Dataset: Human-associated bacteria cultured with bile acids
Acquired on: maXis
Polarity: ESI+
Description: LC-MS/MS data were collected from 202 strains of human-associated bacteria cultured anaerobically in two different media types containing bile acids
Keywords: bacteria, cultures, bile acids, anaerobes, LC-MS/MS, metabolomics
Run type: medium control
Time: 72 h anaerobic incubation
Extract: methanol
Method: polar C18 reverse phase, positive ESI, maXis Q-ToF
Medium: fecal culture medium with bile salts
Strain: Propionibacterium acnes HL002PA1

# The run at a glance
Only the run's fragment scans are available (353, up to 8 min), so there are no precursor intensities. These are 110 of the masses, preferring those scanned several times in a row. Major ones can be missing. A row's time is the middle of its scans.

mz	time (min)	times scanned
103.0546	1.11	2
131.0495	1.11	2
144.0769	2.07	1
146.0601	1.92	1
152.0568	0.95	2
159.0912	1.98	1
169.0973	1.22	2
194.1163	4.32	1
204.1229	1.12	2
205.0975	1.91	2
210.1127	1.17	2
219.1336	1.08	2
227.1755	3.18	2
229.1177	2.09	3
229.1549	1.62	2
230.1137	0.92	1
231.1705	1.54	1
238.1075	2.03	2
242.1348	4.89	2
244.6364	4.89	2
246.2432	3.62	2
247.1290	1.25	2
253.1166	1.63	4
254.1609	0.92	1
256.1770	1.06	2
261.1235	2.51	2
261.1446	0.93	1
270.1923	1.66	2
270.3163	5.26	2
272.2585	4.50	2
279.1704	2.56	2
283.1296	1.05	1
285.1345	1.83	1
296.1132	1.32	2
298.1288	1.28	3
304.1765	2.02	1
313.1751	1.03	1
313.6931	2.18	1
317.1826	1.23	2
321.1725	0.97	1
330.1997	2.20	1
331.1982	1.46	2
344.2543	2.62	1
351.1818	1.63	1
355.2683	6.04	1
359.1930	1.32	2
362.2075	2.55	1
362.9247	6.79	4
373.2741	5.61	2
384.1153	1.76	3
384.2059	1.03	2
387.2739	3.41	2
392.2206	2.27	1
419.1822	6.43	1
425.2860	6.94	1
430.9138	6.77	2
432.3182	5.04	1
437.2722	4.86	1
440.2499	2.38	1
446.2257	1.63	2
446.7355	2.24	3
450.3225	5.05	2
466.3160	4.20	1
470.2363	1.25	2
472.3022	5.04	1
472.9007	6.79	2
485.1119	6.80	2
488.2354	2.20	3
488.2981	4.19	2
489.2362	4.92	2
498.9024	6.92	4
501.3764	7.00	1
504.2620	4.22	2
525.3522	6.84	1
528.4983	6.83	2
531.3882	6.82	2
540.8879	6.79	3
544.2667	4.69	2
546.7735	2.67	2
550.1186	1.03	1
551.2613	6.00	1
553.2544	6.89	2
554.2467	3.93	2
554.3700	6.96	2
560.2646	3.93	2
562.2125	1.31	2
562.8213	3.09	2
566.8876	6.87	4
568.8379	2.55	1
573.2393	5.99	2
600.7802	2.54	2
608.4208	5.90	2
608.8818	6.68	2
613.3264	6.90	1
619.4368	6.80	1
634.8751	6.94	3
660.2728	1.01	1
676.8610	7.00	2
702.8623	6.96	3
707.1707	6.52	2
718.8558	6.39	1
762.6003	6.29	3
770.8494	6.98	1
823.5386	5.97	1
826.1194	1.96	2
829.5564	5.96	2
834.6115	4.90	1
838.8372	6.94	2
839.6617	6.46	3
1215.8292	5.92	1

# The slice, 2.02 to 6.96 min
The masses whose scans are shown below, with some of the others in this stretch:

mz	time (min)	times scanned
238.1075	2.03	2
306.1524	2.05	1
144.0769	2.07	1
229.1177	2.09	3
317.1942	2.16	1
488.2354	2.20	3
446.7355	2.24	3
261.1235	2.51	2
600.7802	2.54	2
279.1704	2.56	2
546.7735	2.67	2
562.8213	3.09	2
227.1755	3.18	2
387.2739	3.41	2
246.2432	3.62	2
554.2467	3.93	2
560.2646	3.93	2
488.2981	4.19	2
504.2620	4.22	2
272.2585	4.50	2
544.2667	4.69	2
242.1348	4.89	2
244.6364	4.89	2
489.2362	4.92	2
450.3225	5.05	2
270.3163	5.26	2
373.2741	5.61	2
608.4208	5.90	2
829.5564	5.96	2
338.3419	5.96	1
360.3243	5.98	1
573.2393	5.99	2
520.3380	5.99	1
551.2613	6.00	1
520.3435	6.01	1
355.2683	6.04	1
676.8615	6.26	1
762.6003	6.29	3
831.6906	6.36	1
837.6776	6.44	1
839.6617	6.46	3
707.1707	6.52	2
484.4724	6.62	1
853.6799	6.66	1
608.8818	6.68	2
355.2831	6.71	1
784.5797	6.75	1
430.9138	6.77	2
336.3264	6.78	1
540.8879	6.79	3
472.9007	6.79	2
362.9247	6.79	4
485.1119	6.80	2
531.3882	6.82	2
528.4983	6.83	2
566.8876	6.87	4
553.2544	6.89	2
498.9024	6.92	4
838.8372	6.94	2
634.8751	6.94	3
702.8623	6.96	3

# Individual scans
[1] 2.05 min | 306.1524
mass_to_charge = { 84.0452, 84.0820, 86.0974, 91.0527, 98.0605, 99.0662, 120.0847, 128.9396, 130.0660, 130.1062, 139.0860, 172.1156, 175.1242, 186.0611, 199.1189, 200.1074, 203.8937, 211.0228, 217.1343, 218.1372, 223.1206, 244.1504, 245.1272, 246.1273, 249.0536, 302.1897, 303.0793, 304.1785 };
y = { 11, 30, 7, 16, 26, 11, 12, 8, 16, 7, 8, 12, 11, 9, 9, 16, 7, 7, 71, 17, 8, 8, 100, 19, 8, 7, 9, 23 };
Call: Fragments with one fitting formula: 130.0660 C9H8N+, 98.0605 C5H8NO+, 86.0974 C5H12N+, 84.0452 C4H6NO+. Commonly read as 130.0660 (indole methylene), though other structures fit. No formula scored well. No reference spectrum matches.

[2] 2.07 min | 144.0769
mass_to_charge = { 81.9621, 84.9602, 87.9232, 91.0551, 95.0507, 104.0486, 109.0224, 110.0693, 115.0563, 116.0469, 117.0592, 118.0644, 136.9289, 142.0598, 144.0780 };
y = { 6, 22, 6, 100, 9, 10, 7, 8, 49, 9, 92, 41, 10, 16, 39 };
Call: No formula scored well. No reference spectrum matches.

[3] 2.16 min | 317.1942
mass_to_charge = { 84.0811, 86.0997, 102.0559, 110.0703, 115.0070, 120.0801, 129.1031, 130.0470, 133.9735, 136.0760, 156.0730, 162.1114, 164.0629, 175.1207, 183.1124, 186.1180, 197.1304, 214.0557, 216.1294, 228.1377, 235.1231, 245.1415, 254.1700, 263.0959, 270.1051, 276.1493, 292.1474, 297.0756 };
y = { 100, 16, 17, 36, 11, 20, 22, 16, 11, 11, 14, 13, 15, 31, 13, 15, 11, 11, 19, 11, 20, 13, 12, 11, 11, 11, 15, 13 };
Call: Fragments with one fitting formula: 136.0760 C8H10NO+, 129.1031 C6H13N2O+, 120.0801 C8H10N+, 110.0703 C5H8N3+, 84.0811 C5H10N+. Commonly read as 120.0801 (phenylalanine immonium), 110.0703 (histidine immonium), 84.0811 (lysine or pipecolate immonium), though other structures fit. No formula scored well. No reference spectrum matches.

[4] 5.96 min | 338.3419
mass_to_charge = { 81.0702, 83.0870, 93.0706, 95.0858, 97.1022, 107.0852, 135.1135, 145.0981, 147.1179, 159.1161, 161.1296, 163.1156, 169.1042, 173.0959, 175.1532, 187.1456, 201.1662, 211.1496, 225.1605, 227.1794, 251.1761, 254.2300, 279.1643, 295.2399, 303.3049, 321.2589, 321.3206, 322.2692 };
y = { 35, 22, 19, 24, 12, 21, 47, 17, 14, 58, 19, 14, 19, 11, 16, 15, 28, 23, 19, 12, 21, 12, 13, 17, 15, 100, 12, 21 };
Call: Ion formula C22H44NO+; adduct and structure open. This scan alone may not settle the call. Much of the strong signal is not assigned to this ion.

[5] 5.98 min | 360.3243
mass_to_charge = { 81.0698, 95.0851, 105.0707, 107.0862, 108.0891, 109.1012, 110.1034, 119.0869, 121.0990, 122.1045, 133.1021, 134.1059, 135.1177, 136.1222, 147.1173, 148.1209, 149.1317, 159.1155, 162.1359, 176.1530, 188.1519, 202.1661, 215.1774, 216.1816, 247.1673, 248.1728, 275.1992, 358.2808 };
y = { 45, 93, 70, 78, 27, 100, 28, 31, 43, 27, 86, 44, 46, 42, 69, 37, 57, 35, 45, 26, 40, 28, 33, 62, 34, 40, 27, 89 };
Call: Best ion formula, uncertain: C24H42NO+. This scan alone may not settle the call. Much of the strong signal is not assigned to this ion.

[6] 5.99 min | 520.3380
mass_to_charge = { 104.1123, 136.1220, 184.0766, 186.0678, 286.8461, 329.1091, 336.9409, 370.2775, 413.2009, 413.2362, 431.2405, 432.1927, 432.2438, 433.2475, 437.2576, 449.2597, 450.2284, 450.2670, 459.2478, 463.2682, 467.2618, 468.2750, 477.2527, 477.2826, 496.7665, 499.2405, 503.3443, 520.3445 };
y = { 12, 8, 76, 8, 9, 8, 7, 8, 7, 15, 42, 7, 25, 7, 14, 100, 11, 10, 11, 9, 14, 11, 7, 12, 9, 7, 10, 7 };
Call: Ion formula C26H51NO7P+; adduct and structure open. This scan alone may not settle the call. Much of the strong signal is not assigned to this ion.

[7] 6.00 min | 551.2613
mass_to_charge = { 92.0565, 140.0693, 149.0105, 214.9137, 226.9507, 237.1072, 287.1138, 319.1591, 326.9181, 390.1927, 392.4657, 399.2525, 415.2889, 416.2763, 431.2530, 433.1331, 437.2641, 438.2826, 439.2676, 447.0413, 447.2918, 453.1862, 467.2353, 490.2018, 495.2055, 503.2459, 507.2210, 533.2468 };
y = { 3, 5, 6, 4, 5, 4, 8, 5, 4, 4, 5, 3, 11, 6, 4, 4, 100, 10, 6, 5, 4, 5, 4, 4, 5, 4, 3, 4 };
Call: Best ion formula, uncertain: C30H40NaO8+. This scan alone may not settle the call. (p = 0.81).
Peak assignments: 453.1862 C24H30NaO7+ (loss of C6H10O); 437.2641 C26H38NaO4+ (loss of C4H2O4); 287.1138 C13H19O7+

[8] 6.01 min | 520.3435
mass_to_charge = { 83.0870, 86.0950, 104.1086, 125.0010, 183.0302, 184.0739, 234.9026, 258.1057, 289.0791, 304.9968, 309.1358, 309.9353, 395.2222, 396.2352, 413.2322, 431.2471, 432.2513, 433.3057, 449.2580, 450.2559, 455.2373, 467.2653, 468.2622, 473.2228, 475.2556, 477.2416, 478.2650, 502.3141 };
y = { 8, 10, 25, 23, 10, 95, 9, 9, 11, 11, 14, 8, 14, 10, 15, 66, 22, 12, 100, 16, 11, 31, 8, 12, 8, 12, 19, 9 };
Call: Ion formula C26H51NO7P+; adduct and structure open. This scan alone may not settle the call.

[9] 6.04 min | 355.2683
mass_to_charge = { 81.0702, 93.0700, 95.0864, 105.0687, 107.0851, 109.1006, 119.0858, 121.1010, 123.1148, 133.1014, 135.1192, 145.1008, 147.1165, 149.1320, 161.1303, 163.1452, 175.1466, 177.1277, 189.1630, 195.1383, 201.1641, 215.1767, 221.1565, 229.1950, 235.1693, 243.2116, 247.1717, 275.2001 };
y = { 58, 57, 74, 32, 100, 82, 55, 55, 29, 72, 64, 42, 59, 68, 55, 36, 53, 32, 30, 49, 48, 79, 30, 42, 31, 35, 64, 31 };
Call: Fragments with one fitting formula: 149.1320 C11H17+, 147.1165 C11H15+, 145.1008 C11H13+, 133.1014 C10H13+, 121.1010 C9H13+, 119.0858 C9H11+, 109.1006 C8H13+, 107.0851 C8H11+, 95.0864 C7H11+, 93.0700 C7H9+, 81.0702 C6H9+. No formula scored well. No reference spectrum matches.

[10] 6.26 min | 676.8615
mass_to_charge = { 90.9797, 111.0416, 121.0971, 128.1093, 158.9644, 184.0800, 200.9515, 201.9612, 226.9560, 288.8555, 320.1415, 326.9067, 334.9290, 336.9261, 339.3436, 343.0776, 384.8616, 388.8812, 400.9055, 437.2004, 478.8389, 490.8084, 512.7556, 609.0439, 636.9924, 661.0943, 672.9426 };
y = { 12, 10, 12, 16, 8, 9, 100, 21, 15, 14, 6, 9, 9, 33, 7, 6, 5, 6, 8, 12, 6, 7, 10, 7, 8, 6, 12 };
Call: Likely inorganic or metal-containing ion. (p = 0.65)

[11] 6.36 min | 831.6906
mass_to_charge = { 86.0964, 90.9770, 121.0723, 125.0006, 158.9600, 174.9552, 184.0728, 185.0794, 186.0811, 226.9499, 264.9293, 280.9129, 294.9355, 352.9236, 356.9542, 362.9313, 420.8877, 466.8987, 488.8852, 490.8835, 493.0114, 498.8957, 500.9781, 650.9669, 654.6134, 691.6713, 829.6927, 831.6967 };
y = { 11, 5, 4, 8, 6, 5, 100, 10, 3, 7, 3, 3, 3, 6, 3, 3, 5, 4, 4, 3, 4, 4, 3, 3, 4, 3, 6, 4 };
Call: A weak lead: SM 42:0;O4, C47H97N2O8P, [M+H-H2O]+. This scan alone may not settle the call. (p = 0.68).
Peak assignments: 184.0728 C5H15NO4P+; 158.9600 C3N2O4P+; 125.0006 C2H6O4P+; 86.0964 C5H12N+

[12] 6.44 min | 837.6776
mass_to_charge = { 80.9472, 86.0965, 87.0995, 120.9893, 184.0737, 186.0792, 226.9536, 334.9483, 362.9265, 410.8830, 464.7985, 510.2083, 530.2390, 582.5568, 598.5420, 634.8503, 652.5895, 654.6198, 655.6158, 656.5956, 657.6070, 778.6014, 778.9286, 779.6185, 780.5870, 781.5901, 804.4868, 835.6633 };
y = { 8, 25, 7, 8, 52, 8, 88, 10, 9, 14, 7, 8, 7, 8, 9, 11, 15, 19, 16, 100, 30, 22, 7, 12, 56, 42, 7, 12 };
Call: Best ion formula, uncertain: C47H95N2NaO6P+. This scan alone may not settle the call.

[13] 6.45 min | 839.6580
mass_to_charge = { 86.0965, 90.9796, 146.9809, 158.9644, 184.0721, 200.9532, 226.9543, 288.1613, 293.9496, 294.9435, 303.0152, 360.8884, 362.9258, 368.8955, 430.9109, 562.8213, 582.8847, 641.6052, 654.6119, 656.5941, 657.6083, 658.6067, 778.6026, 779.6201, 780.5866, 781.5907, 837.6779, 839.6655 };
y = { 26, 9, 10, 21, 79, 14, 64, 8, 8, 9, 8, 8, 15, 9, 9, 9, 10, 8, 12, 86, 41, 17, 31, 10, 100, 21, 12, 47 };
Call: A weak lead: SM 41:1;O3, C46H93N2O7P, [M+Na]+. (p = 0.59).
Peak assignments: 839.6655 C46H93N2NaO7P+ precursor; 780.5866 C43H84NNaO7P+ (loss of C3H9N); 86.0965 C5H12N+

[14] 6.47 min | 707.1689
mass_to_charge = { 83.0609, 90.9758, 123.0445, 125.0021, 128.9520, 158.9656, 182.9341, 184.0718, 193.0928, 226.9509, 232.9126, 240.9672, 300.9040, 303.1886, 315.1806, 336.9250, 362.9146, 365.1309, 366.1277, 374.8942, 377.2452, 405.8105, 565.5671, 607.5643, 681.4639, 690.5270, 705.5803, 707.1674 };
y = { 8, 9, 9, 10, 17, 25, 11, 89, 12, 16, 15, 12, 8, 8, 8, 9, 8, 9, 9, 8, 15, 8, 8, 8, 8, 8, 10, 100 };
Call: Fragments with one fitting formula: 123.0445 C7H7O2+, 83.0609 C4H7N2+. No formula scored well. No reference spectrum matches.

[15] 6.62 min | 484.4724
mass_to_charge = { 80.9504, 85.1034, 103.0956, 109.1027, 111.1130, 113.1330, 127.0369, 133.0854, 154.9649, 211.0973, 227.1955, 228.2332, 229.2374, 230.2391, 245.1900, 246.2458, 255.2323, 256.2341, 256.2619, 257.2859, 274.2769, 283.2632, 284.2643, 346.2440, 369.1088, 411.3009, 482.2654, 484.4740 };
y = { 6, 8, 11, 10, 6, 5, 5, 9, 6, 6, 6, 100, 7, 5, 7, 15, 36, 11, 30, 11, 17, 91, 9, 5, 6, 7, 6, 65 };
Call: Ion formula C30H62NO3+; adduct and structure open. This scan alone may not settle the call. (p = 0.90).
Peak assignments: 484.4740 C30H62NO3+ precursor; 283.2632 C18H35O2+; 256.2619 C16H34NO+; 255.2323 C16H31O2+; 228.2332 C14H30NO+; 113.1330 C8H17+

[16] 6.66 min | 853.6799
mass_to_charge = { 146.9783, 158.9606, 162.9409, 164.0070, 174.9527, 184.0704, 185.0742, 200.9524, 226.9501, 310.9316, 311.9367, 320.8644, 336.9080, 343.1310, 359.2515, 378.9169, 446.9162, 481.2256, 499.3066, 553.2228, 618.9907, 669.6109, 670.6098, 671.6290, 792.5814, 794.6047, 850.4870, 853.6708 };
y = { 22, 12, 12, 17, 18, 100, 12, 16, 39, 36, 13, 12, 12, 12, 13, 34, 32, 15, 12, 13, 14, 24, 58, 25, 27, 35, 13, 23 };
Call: Best ion formula, uncertain: C49H94N2O7P+.

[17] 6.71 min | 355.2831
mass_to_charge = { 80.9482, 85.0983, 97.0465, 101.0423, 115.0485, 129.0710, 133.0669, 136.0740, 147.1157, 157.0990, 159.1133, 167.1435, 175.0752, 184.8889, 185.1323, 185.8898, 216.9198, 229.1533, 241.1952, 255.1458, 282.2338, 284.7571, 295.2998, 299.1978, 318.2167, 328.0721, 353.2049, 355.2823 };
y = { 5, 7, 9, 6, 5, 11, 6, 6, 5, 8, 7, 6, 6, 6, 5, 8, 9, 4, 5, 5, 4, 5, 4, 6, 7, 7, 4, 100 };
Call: Best ion formula, uncertain: C21H39O4+. This scan alone may not settle the call.

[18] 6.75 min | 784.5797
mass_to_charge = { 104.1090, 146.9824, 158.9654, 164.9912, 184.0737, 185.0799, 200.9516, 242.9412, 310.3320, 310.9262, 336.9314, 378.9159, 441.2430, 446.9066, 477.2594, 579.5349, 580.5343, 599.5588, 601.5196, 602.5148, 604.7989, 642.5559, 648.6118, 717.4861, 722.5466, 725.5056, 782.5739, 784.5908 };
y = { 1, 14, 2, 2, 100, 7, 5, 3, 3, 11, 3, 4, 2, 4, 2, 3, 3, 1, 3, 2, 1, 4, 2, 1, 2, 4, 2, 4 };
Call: Best ion formula, uncertain: C42H84NNaO8P+. Another ion of the same compound would help confirm this. (p = 0.53).
Peak assignments: 784.5908 C42H84NNaO8P+ precursor; 725.5056 C39H75NaO8P+ (loss of C3H9N); 146.9824 C2H5NaO4P+

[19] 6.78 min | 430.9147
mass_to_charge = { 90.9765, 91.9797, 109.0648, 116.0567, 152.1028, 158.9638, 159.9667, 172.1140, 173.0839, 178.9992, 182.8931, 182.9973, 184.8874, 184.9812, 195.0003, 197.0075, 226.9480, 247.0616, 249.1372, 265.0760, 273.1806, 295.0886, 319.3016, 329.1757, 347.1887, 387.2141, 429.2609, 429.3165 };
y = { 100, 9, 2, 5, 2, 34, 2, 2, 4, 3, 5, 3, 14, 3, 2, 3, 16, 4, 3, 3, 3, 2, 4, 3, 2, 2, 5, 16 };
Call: Likely salt cluster ion. (p = 0.84)

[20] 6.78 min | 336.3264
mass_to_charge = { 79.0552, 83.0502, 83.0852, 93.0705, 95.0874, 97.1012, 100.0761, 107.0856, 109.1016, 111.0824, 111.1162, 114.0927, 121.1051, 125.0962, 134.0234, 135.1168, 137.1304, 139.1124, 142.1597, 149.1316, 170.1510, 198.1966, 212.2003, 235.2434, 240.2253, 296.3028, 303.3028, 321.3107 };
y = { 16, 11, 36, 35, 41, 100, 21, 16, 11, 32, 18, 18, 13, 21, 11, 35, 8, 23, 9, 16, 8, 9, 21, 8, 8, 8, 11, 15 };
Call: A weak lead: FA 22:2 amide, C22H41NO, [M+H]+. (p = 0.58).
Peak assignments: 235.2434 C17H31+ (loss of C5H11NO); 212.2003 C13H26NO+ (loss of C9H16); 149.1316 C11H17+ (loss of C11H25NO); 142.1597 C9H20N+ (loss of C13H22O); 139.1124 C9H15O+ (loss of C13H27N); 135.1168 C10H15+; 125.0962 C8H13O+; 111.1162 C8H15+; 109.1016 C8H13+; 107.0856 C8H11+; 100.0761 C5H10NO+; 97.1012 C7H13+; 93.0705 C7H9+; 83.0852 C6H11+

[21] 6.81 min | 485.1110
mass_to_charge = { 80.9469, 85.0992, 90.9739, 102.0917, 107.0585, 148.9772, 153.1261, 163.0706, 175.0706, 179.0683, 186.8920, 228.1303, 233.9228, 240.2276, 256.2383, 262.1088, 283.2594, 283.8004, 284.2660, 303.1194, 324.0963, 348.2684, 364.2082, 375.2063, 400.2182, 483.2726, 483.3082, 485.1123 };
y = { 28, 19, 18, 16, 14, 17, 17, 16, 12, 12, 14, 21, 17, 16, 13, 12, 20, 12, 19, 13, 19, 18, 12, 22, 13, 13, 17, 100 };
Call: Best ion formula, uncertain: C23H21F3N2NaO3S+. Another ion of the same compound would help confirm this. Much of the strong signal is not assigned to this ion.

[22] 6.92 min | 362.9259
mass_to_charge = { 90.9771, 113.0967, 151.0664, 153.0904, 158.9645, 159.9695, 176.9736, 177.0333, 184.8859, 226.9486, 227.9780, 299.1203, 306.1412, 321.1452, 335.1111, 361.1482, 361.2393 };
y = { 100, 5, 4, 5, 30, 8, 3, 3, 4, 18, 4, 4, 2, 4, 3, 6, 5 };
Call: Likely salt cluster ion. (p = 0.80)

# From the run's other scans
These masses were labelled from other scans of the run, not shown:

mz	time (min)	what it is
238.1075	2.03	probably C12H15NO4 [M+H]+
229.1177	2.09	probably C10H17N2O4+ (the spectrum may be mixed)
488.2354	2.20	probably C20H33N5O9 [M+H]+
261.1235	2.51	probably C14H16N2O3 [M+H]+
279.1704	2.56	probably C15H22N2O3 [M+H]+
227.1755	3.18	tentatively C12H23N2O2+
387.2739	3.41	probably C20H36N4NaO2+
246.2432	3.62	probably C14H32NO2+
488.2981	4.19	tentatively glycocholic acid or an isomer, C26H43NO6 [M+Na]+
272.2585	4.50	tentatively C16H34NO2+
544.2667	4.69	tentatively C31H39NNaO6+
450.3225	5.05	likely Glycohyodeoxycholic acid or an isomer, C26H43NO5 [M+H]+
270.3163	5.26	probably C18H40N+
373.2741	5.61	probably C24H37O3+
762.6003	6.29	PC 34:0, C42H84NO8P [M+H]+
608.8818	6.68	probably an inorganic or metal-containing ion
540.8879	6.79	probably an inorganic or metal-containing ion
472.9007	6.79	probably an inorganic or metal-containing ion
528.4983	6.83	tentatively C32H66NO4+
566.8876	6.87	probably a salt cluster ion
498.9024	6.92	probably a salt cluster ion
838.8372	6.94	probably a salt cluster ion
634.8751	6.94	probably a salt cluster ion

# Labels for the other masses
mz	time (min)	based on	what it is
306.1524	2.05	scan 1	no label
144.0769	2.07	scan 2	no label
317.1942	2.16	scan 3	no label
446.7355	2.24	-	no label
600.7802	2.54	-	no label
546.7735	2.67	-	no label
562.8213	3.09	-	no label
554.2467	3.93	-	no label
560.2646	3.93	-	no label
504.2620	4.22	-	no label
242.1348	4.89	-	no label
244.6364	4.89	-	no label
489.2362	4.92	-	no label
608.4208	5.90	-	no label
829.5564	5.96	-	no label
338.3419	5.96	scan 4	probably C22H44NO+ (the spectrum may be mixed)
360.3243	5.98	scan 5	tentatively C24H42NO+ (the spectrum may be mixed)
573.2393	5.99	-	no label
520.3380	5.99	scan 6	probably C26H51NO7P+ (the spectrum may be mixed)
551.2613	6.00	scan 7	tentatively C30H40NaO8+
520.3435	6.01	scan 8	probably C26H51NO7P+
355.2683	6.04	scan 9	no label
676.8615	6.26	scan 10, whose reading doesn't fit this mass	no label
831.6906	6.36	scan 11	tentatively SM 42:0;O4, C47H97N2O8P [M+H-H2O]+
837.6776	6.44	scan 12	tentatively C47H95N2NaO6P+
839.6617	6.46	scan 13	tentatively SM 41:1;O3, C46H93N2O7P [M+Na]+
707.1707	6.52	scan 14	no label
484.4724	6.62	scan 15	probably C30H62NO3+
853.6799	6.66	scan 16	tentatively C49H94N2O7P+
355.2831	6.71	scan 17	tentatively C21H39O4+
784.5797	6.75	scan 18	tentatively C42H84NNaO8P+
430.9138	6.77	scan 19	probably a salt cluster ion
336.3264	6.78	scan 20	tentatively FA 22:2 amide, C22H41NO [M+H]+, usually a lab contaminant
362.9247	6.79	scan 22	probably a salt cluster ion
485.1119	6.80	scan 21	tentatively C23H21F3N2NaO3S+ (the spectrum may be mixed)
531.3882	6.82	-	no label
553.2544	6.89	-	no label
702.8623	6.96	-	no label